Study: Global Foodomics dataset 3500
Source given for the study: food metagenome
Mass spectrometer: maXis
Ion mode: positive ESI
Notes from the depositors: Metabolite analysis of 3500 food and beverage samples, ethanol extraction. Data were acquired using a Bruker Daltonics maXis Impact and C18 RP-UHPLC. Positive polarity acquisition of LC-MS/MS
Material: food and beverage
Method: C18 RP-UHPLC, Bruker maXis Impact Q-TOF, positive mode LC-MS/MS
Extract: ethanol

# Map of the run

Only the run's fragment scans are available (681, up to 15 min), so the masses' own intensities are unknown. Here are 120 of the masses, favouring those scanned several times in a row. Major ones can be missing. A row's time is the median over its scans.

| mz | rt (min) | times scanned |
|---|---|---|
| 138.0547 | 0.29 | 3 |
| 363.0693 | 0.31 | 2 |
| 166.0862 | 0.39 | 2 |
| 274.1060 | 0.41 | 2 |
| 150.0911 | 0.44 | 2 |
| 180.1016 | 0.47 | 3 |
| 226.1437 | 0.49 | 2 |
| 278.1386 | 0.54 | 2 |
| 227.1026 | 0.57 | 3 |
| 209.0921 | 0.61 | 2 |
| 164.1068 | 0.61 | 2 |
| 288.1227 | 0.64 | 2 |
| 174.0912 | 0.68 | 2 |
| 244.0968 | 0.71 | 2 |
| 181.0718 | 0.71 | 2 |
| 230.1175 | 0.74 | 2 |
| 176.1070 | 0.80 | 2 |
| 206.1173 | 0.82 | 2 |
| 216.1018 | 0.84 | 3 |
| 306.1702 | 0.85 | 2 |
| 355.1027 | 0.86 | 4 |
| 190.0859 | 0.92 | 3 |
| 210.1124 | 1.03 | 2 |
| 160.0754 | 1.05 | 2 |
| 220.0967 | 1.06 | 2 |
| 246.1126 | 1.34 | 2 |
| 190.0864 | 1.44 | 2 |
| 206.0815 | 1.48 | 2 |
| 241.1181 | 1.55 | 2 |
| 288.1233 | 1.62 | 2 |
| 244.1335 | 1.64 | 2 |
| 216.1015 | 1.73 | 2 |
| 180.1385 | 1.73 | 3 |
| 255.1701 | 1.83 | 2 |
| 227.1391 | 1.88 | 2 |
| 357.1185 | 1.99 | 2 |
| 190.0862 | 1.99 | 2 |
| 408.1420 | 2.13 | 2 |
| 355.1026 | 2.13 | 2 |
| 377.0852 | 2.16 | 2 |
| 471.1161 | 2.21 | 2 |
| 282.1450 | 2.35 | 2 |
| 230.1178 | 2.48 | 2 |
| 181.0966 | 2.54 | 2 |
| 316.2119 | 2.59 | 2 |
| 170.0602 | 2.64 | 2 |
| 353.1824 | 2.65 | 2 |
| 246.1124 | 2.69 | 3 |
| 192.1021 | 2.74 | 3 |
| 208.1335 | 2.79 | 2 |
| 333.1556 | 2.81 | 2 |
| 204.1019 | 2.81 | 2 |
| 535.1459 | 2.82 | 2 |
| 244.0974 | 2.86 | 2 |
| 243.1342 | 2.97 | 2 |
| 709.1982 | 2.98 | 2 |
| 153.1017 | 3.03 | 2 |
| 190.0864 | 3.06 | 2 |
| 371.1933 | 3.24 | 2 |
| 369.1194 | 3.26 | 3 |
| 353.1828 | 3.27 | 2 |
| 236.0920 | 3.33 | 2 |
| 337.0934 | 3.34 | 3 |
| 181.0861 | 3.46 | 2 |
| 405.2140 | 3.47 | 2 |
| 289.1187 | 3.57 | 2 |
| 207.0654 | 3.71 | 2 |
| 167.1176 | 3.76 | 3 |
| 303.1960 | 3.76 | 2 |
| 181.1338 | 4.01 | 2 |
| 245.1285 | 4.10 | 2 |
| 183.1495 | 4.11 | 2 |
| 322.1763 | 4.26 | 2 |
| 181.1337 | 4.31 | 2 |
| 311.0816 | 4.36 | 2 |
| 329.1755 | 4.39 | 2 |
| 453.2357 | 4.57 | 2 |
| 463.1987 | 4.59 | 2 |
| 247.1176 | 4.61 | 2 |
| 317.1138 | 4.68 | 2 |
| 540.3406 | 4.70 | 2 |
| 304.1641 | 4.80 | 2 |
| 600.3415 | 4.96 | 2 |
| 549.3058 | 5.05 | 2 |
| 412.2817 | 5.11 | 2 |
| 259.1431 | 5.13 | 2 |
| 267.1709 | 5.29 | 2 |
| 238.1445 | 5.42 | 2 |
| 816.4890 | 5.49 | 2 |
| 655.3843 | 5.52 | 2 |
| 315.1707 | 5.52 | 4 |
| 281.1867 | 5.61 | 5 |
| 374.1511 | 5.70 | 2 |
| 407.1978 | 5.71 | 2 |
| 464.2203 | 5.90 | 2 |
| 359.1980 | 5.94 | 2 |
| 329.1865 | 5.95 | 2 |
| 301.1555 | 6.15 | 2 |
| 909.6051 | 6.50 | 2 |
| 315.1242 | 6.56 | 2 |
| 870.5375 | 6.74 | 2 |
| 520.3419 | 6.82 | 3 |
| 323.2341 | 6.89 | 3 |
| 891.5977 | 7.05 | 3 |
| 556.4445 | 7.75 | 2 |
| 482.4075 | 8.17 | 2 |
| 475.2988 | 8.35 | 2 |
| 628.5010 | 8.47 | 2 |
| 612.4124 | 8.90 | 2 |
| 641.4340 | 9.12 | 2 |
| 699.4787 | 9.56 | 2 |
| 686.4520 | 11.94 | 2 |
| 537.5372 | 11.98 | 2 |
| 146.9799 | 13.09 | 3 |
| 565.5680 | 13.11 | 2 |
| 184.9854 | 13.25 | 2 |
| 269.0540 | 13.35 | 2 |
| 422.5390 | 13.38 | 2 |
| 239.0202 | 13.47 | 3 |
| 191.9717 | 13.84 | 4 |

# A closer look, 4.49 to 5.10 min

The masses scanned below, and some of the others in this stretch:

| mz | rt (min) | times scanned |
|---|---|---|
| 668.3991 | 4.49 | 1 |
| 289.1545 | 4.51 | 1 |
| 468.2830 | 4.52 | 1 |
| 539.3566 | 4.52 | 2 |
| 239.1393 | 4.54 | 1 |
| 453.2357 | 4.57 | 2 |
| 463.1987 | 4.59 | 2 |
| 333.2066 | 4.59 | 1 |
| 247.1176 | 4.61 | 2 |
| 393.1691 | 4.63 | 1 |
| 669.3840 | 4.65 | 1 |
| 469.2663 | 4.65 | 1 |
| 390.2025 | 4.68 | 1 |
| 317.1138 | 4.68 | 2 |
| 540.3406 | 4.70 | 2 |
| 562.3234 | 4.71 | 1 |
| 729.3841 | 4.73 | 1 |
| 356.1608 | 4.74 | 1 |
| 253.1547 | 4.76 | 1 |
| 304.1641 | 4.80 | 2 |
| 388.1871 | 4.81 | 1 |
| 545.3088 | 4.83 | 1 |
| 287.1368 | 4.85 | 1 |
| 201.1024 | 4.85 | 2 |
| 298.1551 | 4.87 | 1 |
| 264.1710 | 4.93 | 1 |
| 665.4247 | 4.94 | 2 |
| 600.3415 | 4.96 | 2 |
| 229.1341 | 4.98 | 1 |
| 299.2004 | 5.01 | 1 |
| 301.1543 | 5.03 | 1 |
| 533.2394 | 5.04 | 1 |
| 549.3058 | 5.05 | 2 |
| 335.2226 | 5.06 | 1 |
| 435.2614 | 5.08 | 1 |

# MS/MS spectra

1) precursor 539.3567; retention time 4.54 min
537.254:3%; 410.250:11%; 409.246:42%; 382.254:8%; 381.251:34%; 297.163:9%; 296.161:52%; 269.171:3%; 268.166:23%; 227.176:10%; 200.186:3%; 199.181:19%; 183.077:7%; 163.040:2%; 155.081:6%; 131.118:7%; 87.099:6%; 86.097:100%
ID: Fragments with one fitting formula: 86.097 C5H12N+.

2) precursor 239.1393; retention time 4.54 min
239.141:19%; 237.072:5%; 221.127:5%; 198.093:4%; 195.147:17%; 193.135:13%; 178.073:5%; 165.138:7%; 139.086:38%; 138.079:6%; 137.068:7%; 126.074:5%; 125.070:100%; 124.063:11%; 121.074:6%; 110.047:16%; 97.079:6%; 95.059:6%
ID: Ion formula probably C12H19N2O3+. (p = 0.71).
Annotated peaks:
- 239.141: precursor
- 221.127: C12H17N2O2+ loss of H2O
- 165.138: C10H17N2+ loss of C2H2O3
- 139.086: C7H11N2O+ loss of C5H8O2
- 125.070: C6H9N2O+ loss of C6H10O2
- 124.063: C6H8N2O+•
- 110.047: C5H6N2O+•
- 95.059: C5H7N2+ loss of C7H12O3

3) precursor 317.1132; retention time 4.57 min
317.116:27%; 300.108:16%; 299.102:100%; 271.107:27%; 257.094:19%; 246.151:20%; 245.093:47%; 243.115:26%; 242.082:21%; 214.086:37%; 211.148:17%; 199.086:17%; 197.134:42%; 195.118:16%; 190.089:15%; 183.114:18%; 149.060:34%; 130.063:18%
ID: Likely formula C16H16N2O5 ([M+H]+, ion C16H17N2O5+). (p = 0.82).
Annotated peaks:
- 317.116: precursor
- 300.108: C16H16N2O4+•
- 299.102: C16H15N2O4+ loss of H2O
- 271.107: C15H15N2O3+ loss of CH2O2
- 245.093: C13H13N2O3+ loss of C3H4O2
- 242.082: C14H12NO3+ loss of C2H5NO2
- 214.086: C13H12NO2+ loss of C3H5NO3
- 199.086: C12H11N2O+ loss of C4H6O4
- 149.060: C9H9O2+ loss of C7H8N2O3

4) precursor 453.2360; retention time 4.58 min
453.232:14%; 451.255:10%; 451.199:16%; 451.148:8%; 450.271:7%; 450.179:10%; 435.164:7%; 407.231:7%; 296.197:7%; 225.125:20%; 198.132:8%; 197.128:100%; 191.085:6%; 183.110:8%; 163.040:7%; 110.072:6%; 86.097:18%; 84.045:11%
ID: Fragments with one fitting formula: 86.097 C5H12N+.

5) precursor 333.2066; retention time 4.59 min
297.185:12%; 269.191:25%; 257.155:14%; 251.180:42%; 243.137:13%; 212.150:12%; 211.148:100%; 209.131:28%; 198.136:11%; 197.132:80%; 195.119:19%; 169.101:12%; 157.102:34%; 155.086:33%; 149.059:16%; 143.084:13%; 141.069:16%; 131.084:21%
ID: Likely formula C20H28O4 ([M+H]+, ion C20H29O4+). (p = 0.78).
Chance of each structure for C20H28O4 [M+H]+:
- CC(C)(O)c1ccc2c(c1)C(O)CC1C(C)(C(=O)O)CCCC21C, p=15%
- CC12CCC3C(C(C(=O)O)C=C4CC(O)CCC43C)C1CCC2=O, p=4%
- none of these, p=81%
Annotated peaks:
- 297.185: C20H25O2+ loss of 2 H2O
- 269.191: C19H25O+ loss of CH2O2 + H2O
- 257.155: C17H21O2+ loss of C3H8O2
- 251.180: C19H23+
- 243.137: C16H19O2+ loss of C4H10O2
- 211.148: C16H19+ loss of C4H10O4
- 197.132: C15H17+ loss of C5H12O4
- 169.101: C13H13+ loss of C7H16O4
- 157.102: C12H13+ loss of C8H16O4
- 155.086: C12H11+ loss of C8H18O4
- 149.059: C9H9O2+ loss of C11H20O2
- 143.084: C11H11+ loss of C9H18O4
- 141.069: C11H9+ loss of C9H20O4
- 131.084: C10H11+

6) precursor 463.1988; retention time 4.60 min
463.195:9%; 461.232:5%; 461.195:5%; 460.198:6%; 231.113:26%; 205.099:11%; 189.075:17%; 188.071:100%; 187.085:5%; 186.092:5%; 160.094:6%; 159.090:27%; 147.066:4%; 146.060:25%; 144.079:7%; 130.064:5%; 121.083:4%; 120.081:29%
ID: Likely formula C25H26N4O5 ([M+H]+, ion C25H27N4O5+). (p = 0.88). Likely class: Carboxylic acids and derivatives.
Chance of each structure for C25H26N4O5 [M+H]+:
- O=C1CCC(C(=O)NC(Cc2ccccc2)C(=O)NC(Cc2c[nH]c3ccccc23)C(=O)O)N1 (in silico), p=18%
- O=C(CCC1NC(=O)C(Cc2ccccc2)NC1=O)NC(Cc1c[nH]c2ccccc12)C(=O)O, p=10%
- none of these, p=72%
Annotated peaks:
- 463.195: precursor
- 231.113: C13H15N2O2+
- 188.071: C11H10NO2+
- 187.085: C11H11N2O+
- 186.092: C12H12NO+
- 146.060: C9H8NO+
- 130.064: C9H8N+
- 120.081: C8H10N+

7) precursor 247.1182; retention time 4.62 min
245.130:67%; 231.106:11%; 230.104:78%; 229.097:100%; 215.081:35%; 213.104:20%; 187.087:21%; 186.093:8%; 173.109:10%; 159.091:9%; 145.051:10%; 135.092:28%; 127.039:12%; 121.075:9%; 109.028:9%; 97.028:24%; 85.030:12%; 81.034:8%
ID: Fragments with one fitting formula: 159.091 C10H11N2+, 135.092 C8H11N2+, 127.039 C6H7O3+, 121.075 C7H9N2+, 81.034 C5H5O+.

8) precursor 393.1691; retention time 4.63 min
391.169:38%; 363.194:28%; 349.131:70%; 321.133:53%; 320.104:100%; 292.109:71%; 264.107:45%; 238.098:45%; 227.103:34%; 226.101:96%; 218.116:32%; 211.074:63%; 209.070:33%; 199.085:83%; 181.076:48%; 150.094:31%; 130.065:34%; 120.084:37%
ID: Ranked ion formulas (unconfirmed): C16H29N2O7S+ 0.10. Fragments with one fitting formula: 130.065 C9H8N+.

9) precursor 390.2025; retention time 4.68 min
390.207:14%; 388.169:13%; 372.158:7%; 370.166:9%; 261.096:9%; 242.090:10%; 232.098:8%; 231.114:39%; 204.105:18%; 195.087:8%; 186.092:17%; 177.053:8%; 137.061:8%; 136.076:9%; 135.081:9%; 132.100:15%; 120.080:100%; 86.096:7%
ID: Ion formula probably C20H28N3O5+. (p = 0.59).
Annotated peaks:
- 232.098: C13H14NO3+ loss of C7H14N2O2
- 231.114: C13H15N2O2+ loss of C7H13NO3
- 186.092: C12H12NO+
- 136.076: C8H10NO+
- 135.081: C9H11O+
- 120.080: C8H10N+
- 86.096: C5H12N+

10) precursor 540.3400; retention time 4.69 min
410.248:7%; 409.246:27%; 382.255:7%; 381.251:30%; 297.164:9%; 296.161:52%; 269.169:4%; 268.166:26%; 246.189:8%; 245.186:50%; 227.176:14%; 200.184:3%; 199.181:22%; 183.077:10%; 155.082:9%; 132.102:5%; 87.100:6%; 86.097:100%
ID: Likely formula C26H45N5O7 ([M+H]+, ion C26H46N5O7+). (p = 0.90).
Annotated peaks:
- 296.161: C14H22N3O4+
- 268.166: C13H22N3O3+
- 245.186: C12H25N2O3+
- 227.176: C12H23N2O2+
- 199.181: C11H23N2O+
- 183.077: C8H11N2O3+
- 155.082: C7H11N2O2+
- 132.102: C6H14NO2+
- 86.097: C5H12N+

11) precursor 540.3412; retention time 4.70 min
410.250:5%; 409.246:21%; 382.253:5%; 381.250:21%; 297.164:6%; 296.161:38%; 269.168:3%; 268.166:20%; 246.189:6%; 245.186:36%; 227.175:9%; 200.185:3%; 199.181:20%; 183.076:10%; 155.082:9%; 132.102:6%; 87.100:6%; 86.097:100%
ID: Likely formula C26H45N5O7 ([M+H]+, ion C26H46N5O7+). (p = 0.90).
Annotated peaks:
- 381.250: C19H33N4O4+ loss of C7H13NO3
- 296.161: C14H22N3O4+
- 268.166: C13H22N3O3+
- 245.186: C12H25N2O3+
- 227.175: C12H23N2O2+
- 199.181: C11H23N2O+
- 183.076: C8H11N2O3+
- 155.082: C7H11N2O2+
- 132.102: C6H14NO2+
- 86.097: C5H12N+

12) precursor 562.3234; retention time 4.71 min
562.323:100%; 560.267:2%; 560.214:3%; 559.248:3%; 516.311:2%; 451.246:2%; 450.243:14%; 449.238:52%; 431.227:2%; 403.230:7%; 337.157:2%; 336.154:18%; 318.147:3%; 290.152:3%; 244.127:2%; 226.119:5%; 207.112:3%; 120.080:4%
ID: Elutes with scan 10, and the two masses fit one molecule, C26H45N5O7, as [M+H]+ there and [M+Na]+ here. The ion is then C26H45N5NaO7+.
Annotated peaks:
- 562.323: precursor
- 403.230: C19H32N4NaO4+ loss of C7H13NO3
- 207.112: C11H15N2O2+
- 120.080: C8H10N+

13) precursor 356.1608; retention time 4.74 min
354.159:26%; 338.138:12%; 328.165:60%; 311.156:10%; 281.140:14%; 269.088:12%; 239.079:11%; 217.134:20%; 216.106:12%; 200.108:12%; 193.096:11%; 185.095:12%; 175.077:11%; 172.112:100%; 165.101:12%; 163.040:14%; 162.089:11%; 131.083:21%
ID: Ion formula probably C19H22N3O4+. (p = 0.56).
Annotated peaks:
- 328.165: C18H22N3O3+ loss of CO
- 281.140: C18H19NO2+•
- 217.134: C13H17N2O+ loss of C6H5NO3
- 200.108: C13H14NO+ loss of C6H8N2O3
- 193.096: C10H13N2O2+ loss of C9H9NO2
- 172.112: C12H14N+ loss of C7H8N2O4
- 165.101: C9H13N2O+ loss of C10H9NO3

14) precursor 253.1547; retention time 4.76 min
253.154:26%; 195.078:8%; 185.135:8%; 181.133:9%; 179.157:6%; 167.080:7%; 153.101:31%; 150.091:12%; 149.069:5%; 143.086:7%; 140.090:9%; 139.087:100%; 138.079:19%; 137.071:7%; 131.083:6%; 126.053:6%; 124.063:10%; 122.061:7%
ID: Ion formula probably C13H21N2O3+. (p = 0.61).
Annotated peaks:
- 253.154: precursor
- 181.133: C10H17N2O+ loss of C3H4O2
- 153.101: C8H13N2O+ loss of C5H8O2
- 150.091: C9H12NO+ loss of C4H9NO2
- 143.086: C11H11+
- 139.087: C7H11N2O+ loss of C6H10O2
- 138.079: C7H10N2O+•
- 137.071: C7H9N2O+ loss of C6H12O2
- 122.061: C7H8NO+ loss of C6H13NO2

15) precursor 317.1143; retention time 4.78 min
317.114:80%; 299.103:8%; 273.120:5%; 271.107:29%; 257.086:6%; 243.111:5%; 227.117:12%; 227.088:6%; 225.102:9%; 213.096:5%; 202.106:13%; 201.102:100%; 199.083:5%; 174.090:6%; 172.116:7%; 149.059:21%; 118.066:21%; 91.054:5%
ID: Composition C16H17N2O5+; not identified further. (p = 0.91).
Annotated peaks:
- 317.114: precursor
- 299.103: C16H15N2O4+ loss of H2O
- 271.107: C15H15N2O3+ loss of CH2O2
- 243.111: C14H15N2O2+ loss of C2H2O3
- 227.117: C14H15N2O+ loss of C2H2O4
- 225.102: C14H13N2O+ loss of C2H4O4
- 201.102: C12H13N2O+ loss of C4H4O4
- 149.059: C9H9O2+ loss of C7H8N2O3
- 118.066: C8H8N+ loss of C8H9NO5
- 91.054: C7H7+

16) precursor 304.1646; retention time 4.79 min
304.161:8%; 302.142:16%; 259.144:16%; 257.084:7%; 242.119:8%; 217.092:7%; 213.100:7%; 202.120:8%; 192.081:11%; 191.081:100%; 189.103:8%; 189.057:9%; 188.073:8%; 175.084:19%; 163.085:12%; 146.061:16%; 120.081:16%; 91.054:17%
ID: Fragments with one fitting formula: 120.081 C8H10N+, 91.054 C7H7+.

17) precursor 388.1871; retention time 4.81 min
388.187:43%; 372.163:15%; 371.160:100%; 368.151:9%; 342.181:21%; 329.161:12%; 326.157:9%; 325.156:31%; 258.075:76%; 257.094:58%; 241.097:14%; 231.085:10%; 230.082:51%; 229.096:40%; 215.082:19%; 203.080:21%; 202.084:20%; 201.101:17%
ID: Ion formula probably C20H26N3O5+. (p = 0.87).
Annotated peaks:
- 371.160: C20H23N2O5+ loss of NH3
- 342.181: C19H24N3O3+ loss of CH2O2
- 329.161: C19H23NO4+•
- 325.156: C19H21N2O3+ loss of CH5NO2
- 258.075: C14H12NO4+ loss of C6H14N2O
- 257.094: C17H11N3+•
- 241.097: C14H13N2O2+ loss of C6H13NO3
- 230.082: C13H12NO3+ loss of C7H14N2O2
- 229.096: C13H13N2O2+ loss of C7H13NO3
- 215.082: C12H11N2O2+ loss of C8H15NO3
- 203.080: C11H11N2O2+ loss of C9H15NO3
- 201.101: C12H13N2O+ loss of C8H13NO4

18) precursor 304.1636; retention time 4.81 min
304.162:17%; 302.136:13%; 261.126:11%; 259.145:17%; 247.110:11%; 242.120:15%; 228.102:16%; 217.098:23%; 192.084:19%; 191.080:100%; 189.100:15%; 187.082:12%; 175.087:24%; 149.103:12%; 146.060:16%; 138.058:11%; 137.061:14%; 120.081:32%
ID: Ion formula probably C14H23N3NaO3+. This ion alone may not settle the call. (p = 0.61).
Annotated peaks:
- 304.162: precursor
- 217.098: C12H13N2O2+
- 191.080: C10H11N2O2+
- 189.100: C9H14N2NaO+ loss of C5H9NO2
- 175.087: C10H11N2O+
- 146.060: C9H8NO+
- 120.081: C8H10N+ loss of C6H13N2NaO3

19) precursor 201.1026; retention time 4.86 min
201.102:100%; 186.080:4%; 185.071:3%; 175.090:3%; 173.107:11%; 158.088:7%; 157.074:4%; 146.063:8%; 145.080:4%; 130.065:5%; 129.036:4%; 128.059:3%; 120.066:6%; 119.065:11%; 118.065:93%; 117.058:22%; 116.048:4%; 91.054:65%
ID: Likely formula C12H12N2O ([M+H]+, ion C12H13N2O+). (p = 0.94).
Chance of each structure for C12H12N2O [M+H]+:
- 4-benzylidene-2-ethyl-1H-imidazol-5-one, CCC1=NC(=Cc2ccccc2)C(=O)N1, p=34%
- 2-benzylidene-5-methyliminopyrrolidin-3-one, CN=C1CC(=O)C(=Cc2ccccc2)N1, p=12%
- 5-benzylidene-2,3-dimethylimidazol-4-one, CC1=NC(=Cc2ccccc2)C(=O)N1C, p=5%
- none of these, p=49%
Annotated peaks:
- 201.102: precursor
- 173.107: C11H13N2+ loss of CO
- 130.065: C9H8N+ loss of C3H5NO
- 118.065: C8H8N+ loss of C4H5NO
- 117.058: C8H7N+•
- 116.048: C8H6N+ loss of C4H7NO
- 91.054: C7H7+ loss of C5H6N2O

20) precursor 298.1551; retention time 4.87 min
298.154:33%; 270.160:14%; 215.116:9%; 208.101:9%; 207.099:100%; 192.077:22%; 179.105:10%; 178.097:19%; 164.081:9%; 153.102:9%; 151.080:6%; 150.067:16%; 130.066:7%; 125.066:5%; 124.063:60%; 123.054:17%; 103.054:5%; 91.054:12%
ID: Ranked ion formulas (unconfirmed): C17H20N3O2+ 0.74. The first would be C17H19N3O2 as [M+H]+. If C17H20N3O2+: fragment formulas: 270.160 C16H20N3O+, 192.077 C9H10N3O2+, 178.097 C9H12N3O+, 164.081 C8H10N3O+, 153.102 C8H13N2O+, 150.067 C7H8N3O+, 103.054 C8H7+, 91.054 C7H7+. Precursor loses CO to 270.160.

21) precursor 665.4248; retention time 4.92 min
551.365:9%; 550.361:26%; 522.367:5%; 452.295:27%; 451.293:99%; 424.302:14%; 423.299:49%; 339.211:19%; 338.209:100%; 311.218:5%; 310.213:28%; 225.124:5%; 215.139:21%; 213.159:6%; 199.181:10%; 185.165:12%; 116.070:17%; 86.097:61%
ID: Likely formula C33H56N6O8 ([M+H]+, ion C33H57N6O8+). (p = 0.97).
Annotated peaks:
- 550.361: C28H48N5O6+ loss of C5H9NO2
- 451.293: C23H39N4O5+
- 423.299: C27H39N2O2+
- 310.213: C16H28N3O3+
- 225.124: C11H17N2O3+
- 215.139: C10H19N2O3+
- 213.159: C11H21N2O2+
- 199.181: C11H23N2O+
- 185.165: C10H21N2O+
- 116.070: C5H10NO2+
- 86.097: C5H12N+

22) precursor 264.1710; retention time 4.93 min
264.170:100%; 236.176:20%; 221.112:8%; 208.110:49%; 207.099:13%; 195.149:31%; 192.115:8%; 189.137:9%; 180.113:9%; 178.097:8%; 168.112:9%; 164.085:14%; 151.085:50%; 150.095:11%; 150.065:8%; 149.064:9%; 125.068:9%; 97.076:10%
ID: Precursor loses CO to 236.176, C2H5NO2 to 189.137. Fragments with one fitting formula: 168.112 C8H14N3O+, 97.076 C5H9N2+.

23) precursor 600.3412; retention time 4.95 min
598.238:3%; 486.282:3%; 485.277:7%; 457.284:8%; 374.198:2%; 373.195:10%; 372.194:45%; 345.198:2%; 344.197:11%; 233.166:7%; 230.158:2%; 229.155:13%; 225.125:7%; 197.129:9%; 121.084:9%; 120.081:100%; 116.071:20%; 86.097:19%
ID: Likely formula C31H45N5O7 ([M+H]+, ion C31H46N5O7+). (p = 0.99). Likely class: Polypeptides.
Chance of each structure for C31H45N5O7 [M+H]+:
- CCC(C)C(NC(=O)C(Cc1ccccc1)NC(=O)C(CC(C)C)NC(=O)C1CCC(=O)N1)C(=O)N1CCCC1C(=O)O (in silico), p=9%
- CCC(C)C(NC(=O)C1CCC(=O)N1)C(=O)NC(Cc1ccccc1)C(=O)NC(C(=O)N1CCCC1C(=O)O)C(C)CC (in silico), p=7%
- none of these, p=84%
Annotated peaks:
- 485.277: C26H37N4O5+ loss of C5H9NO2
- 457.284: C30H37N2O2+
- 344.197: C19H26N3O3+
- 233.166: C14H21N2O+
- 229.155: C11H21N2O3+
- 197.129: C10H17N2O2+
- 120.081: C8H10N+
- 116.071: C5H10NO2+
- 86.097: C5H12N+

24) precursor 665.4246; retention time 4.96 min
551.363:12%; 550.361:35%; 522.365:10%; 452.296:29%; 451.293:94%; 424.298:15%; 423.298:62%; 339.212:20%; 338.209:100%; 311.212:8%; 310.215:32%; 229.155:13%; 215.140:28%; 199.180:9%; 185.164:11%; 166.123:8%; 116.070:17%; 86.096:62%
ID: Likely formula C33H56N6O8 ([M+H]+, ion C33H57N6O8+). (p = 0.96).
Annotated peaks:
- 550.361: C28H48N5O6+ loss of C5H9NO2
- 451.293: C23H39N4O5+
- 311.212: C20H27N2O+
- 310.215: C21H28NO+
- 229.155: C11H21N2O3+
- 215.140: C13H17N3+•
- 199.180: C11H23N2O+
- 185.164: C10H21N2O+
- 166.123: C10H16NO+
- 116.070: C5H10NO2+
- 86.096: C5H12N+

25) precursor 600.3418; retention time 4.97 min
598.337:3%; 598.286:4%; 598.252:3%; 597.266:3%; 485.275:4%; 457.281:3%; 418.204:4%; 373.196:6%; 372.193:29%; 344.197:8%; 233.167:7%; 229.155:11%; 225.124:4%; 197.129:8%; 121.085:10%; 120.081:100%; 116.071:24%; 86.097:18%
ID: Likely formula C31H45N5O7 ([M+H]+, ion C31H46N5O7+). (p = 0.98).
Chance of each structure for C31H45N5O7 [M+H]+:
- CCC(C)C(NC(=O)C(Cc1ccccc1)NC(=O)C(CC(C)C)NC(=O)C1CCC(=O)N1)C(=O)N1CCCC1C(=O)O (in silico), p=9%
- CCC(C)C(NC(=O)C1CCC(=O)N1)C(=O)NC(Cc1ccccc1)C(=O)NC(C(=O)N1CCCC1C(=O)O)C(C)CC (in silico), p=7%
- none of these, p=84%
Annotated peaks:
- 485.275: C26H37N4O5+ loss of C5H9NO2
- 344.197: C19H26N3O3+
- 229.155: C11H21N2O3+
- 225.124: C11H17N2O3+
- 197.129: C10H17N2O2+
- 120.081: C8H10N+
- 116.071: C5H10NO2+
- 86.097: C5H12N+

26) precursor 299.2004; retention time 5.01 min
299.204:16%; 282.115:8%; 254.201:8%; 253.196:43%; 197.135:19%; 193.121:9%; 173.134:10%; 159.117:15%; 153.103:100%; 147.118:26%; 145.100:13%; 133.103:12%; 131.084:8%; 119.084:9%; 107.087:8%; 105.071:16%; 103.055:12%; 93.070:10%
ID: Composition C20H27O2+; not identified further. Much of the strong signal is not assigned to this ion.

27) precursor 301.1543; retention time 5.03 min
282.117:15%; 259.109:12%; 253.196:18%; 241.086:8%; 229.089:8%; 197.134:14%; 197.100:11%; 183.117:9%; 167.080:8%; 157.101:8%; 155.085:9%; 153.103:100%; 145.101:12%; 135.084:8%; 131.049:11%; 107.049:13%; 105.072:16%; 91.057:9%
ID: Fragments with one fitting formula: 157.101 C12H13+, 155.085 C12H11+, 145.101 C11H13+, 107.049 C7H7O+.

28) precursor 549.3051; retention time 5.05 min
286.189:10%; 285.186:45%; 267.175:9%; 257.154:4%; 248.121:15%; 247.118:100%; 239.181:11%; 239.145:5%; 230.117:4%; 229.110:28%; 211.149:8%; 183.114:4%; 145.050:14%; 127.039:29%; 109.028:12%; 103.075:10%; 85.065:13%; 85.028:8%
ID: Composition C30H45O9+; not identified further. (p = 0.98).
Chance of each structure for C30H46O10 [M+H-H2O]+:
- C=C1C2CCC3C4(C)CC(OC5OC(CO)C(O)C(O)C5OC(=O)CC(C)C)CC(C(=O)O)C4CCC3(C2)C1O, p=8%
- C=C1C2CCC3C4(C)CC(OC5OC(COC(=O)CC(C)C)C(O)C(O)C5O)CC(C(=O)O)C4CCC3(C2)C1O, p=6%
- none of these, p=86%
Annotated peaks:
- 285.186: C19H25O2+
- 267.175: C19H23O+
- 257.154: C17H21O2+
- 247.118: C11H19O6+
- 145.050: C6H9O4+
- 127.039: C6H7O3+
- 109.028: C6H5O2+
- 103.075: C5H11O2+
- 85.065: C5H9O+
- 85.028: C4H5O2+

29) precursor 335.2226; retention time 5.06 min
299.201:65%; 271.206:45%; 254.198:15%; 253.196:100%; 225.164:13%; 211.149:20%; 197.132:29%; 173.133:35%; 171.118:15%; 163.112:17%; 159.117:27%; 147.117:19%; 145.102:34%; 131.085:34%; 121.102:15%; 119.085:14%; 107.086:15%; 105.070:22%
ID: Likely formula C20H30O4 ([M+H]+, ion C20H31O4+). (p = 0.90).
Annotated peaks:
- 299.201: C20H27O2+ loss of 2 H2O
- 271.206: C19H27O+ loss of CH2O2 + H2O
- 253.196: C19H25+
- 225.164: C17H21+
- 173.133: C13H17+ loss of C7H14O4
- 163.112: C11H15O+ loss of C9H16O3
- 159.117: C12H15+ loss of C8H16O4
- 147.117: C11H15+ loss of C9H16O4
- 145.102: C11H13+ loss of C9H18O4
- 131.085: C10H11+
- 121.102: C9H13+
- 119.085: C9H11+
- 107.086: C8H11+
- 105.070: C8H9+

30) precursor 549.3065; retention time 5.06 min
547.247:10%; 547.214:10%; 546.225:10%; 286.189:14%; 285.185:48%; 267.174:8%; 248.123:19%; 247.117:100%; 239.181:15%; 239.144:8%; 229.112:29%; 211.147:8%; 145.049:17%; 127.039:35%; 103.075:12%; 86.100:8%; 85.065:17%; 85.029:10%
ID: Composition C30H45O9+; not identified further. (p = 0.98).
Chance of each structure for C30H46O10 [M+H-H2O]+:
- C=C1C2CCC3C4(C)CC(OC5OC(CO)C(O)C(O)C5OC(=O)CC(C)C)CC(C(=O)O)C4CCC3(C2)C1O, p=8%
- C=C1C2CCC3C4(C)CC(OC5OC(COC(=O)CC(C)C)C(O)C(O)C5O)CC(C(=O)O)C4CCC3(C2)C1O, p=6%
- none of these, p=86%
Annotated peaks:
- 285.185: C19H25O2+
- 267.174: C19H23O+
- 247.117: C11H19O6+
- 239.144: C17H19O+
- 211.147: C16H19+
- 145.049: C6H9O4+
- 127.039: C6H7O3+
- 103.075: C5H11O2+
- 85.065: C5H9O+
- 85.029: C4H5O2+

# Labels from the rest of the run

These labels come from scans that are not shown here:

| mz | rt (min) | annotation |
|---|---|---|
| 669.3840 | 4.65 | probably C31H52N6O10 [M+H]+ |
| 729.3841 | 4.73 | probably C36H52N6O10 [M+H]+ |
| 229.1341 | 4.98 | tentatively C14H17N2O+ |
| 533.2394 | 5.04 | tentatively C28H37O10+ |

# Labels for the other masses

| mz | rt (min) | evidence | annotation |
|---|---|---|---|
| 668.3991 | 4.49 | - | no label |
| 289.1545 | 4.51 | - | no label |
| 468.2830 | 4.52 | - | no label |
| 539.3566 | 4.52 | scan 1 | no label |
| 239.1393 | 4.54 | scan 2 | tentatively C12H19N2O3+ |
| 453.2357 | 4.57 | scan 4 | no label |
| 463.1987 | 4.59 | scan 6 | probably C25H26N4O5 [M+H]+ |
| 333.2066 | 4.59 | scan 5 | probably C20H28O4 [M+H]+ |
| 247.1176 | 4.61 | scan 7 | no label |
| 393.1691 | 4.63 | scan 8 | no label |
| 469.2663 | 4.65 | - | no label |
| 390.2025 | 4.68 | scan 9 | tentatively C20H28N3O5+ |
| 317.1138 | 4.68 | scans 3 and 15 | probably C16H16N2O5 [M+H]+ |
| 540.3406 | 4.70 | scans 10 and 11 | probably C26H45N5O7 [M+H]+ |
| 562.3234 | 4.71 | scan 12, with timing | probably [M+Na]+ of the molecule that gives 540.3406 (C26H45N5O7) |
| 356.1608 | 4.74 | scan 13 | tentatively C19H22N3O4+ |
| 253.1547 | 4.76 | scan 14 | tentatively C13H21N2O3+ |
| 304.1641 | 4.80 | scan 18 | tentatively C14H23N3NaO3+ |
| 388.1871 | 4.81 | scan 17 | tentatively C20H26N3O5+ |
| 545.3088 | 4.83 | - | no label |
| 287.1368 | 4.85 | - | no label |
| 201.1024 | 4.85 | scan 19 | probably C12H12N2O [M+H]+ |
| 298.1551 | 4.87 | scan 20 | no label |
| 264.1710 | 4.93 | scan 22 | no label |
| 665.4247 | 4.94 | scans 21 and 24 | probably C33H56N6O8 [M+H]+ |
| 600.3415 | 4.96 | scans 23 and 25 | probably C31H45N5O7 [M+H]+ |
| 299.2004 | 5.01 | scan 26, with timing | probably [M+H-2H2O]+ of the molecule that gives 335.2226 (C20H30O4) |
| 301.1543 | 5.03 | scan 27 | no label |
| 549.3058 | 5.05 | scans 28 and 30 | C30H45O9+ |
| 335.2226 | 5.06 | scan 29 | probably C20H30O4 [M+H]+ |
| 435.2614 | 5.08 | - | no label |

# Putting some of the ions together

- At 4.70 min, 2 masses probably come from one molecule, C26H45N5O7: 540.3406 [M+H]+ and 562.3234 [M+Na]+.
- At 5.06 min, 2 masses probably come from one molecule, C20H30O4: 335.2226 [M+H]+ and 299.2004 [M+H-2H2O]+.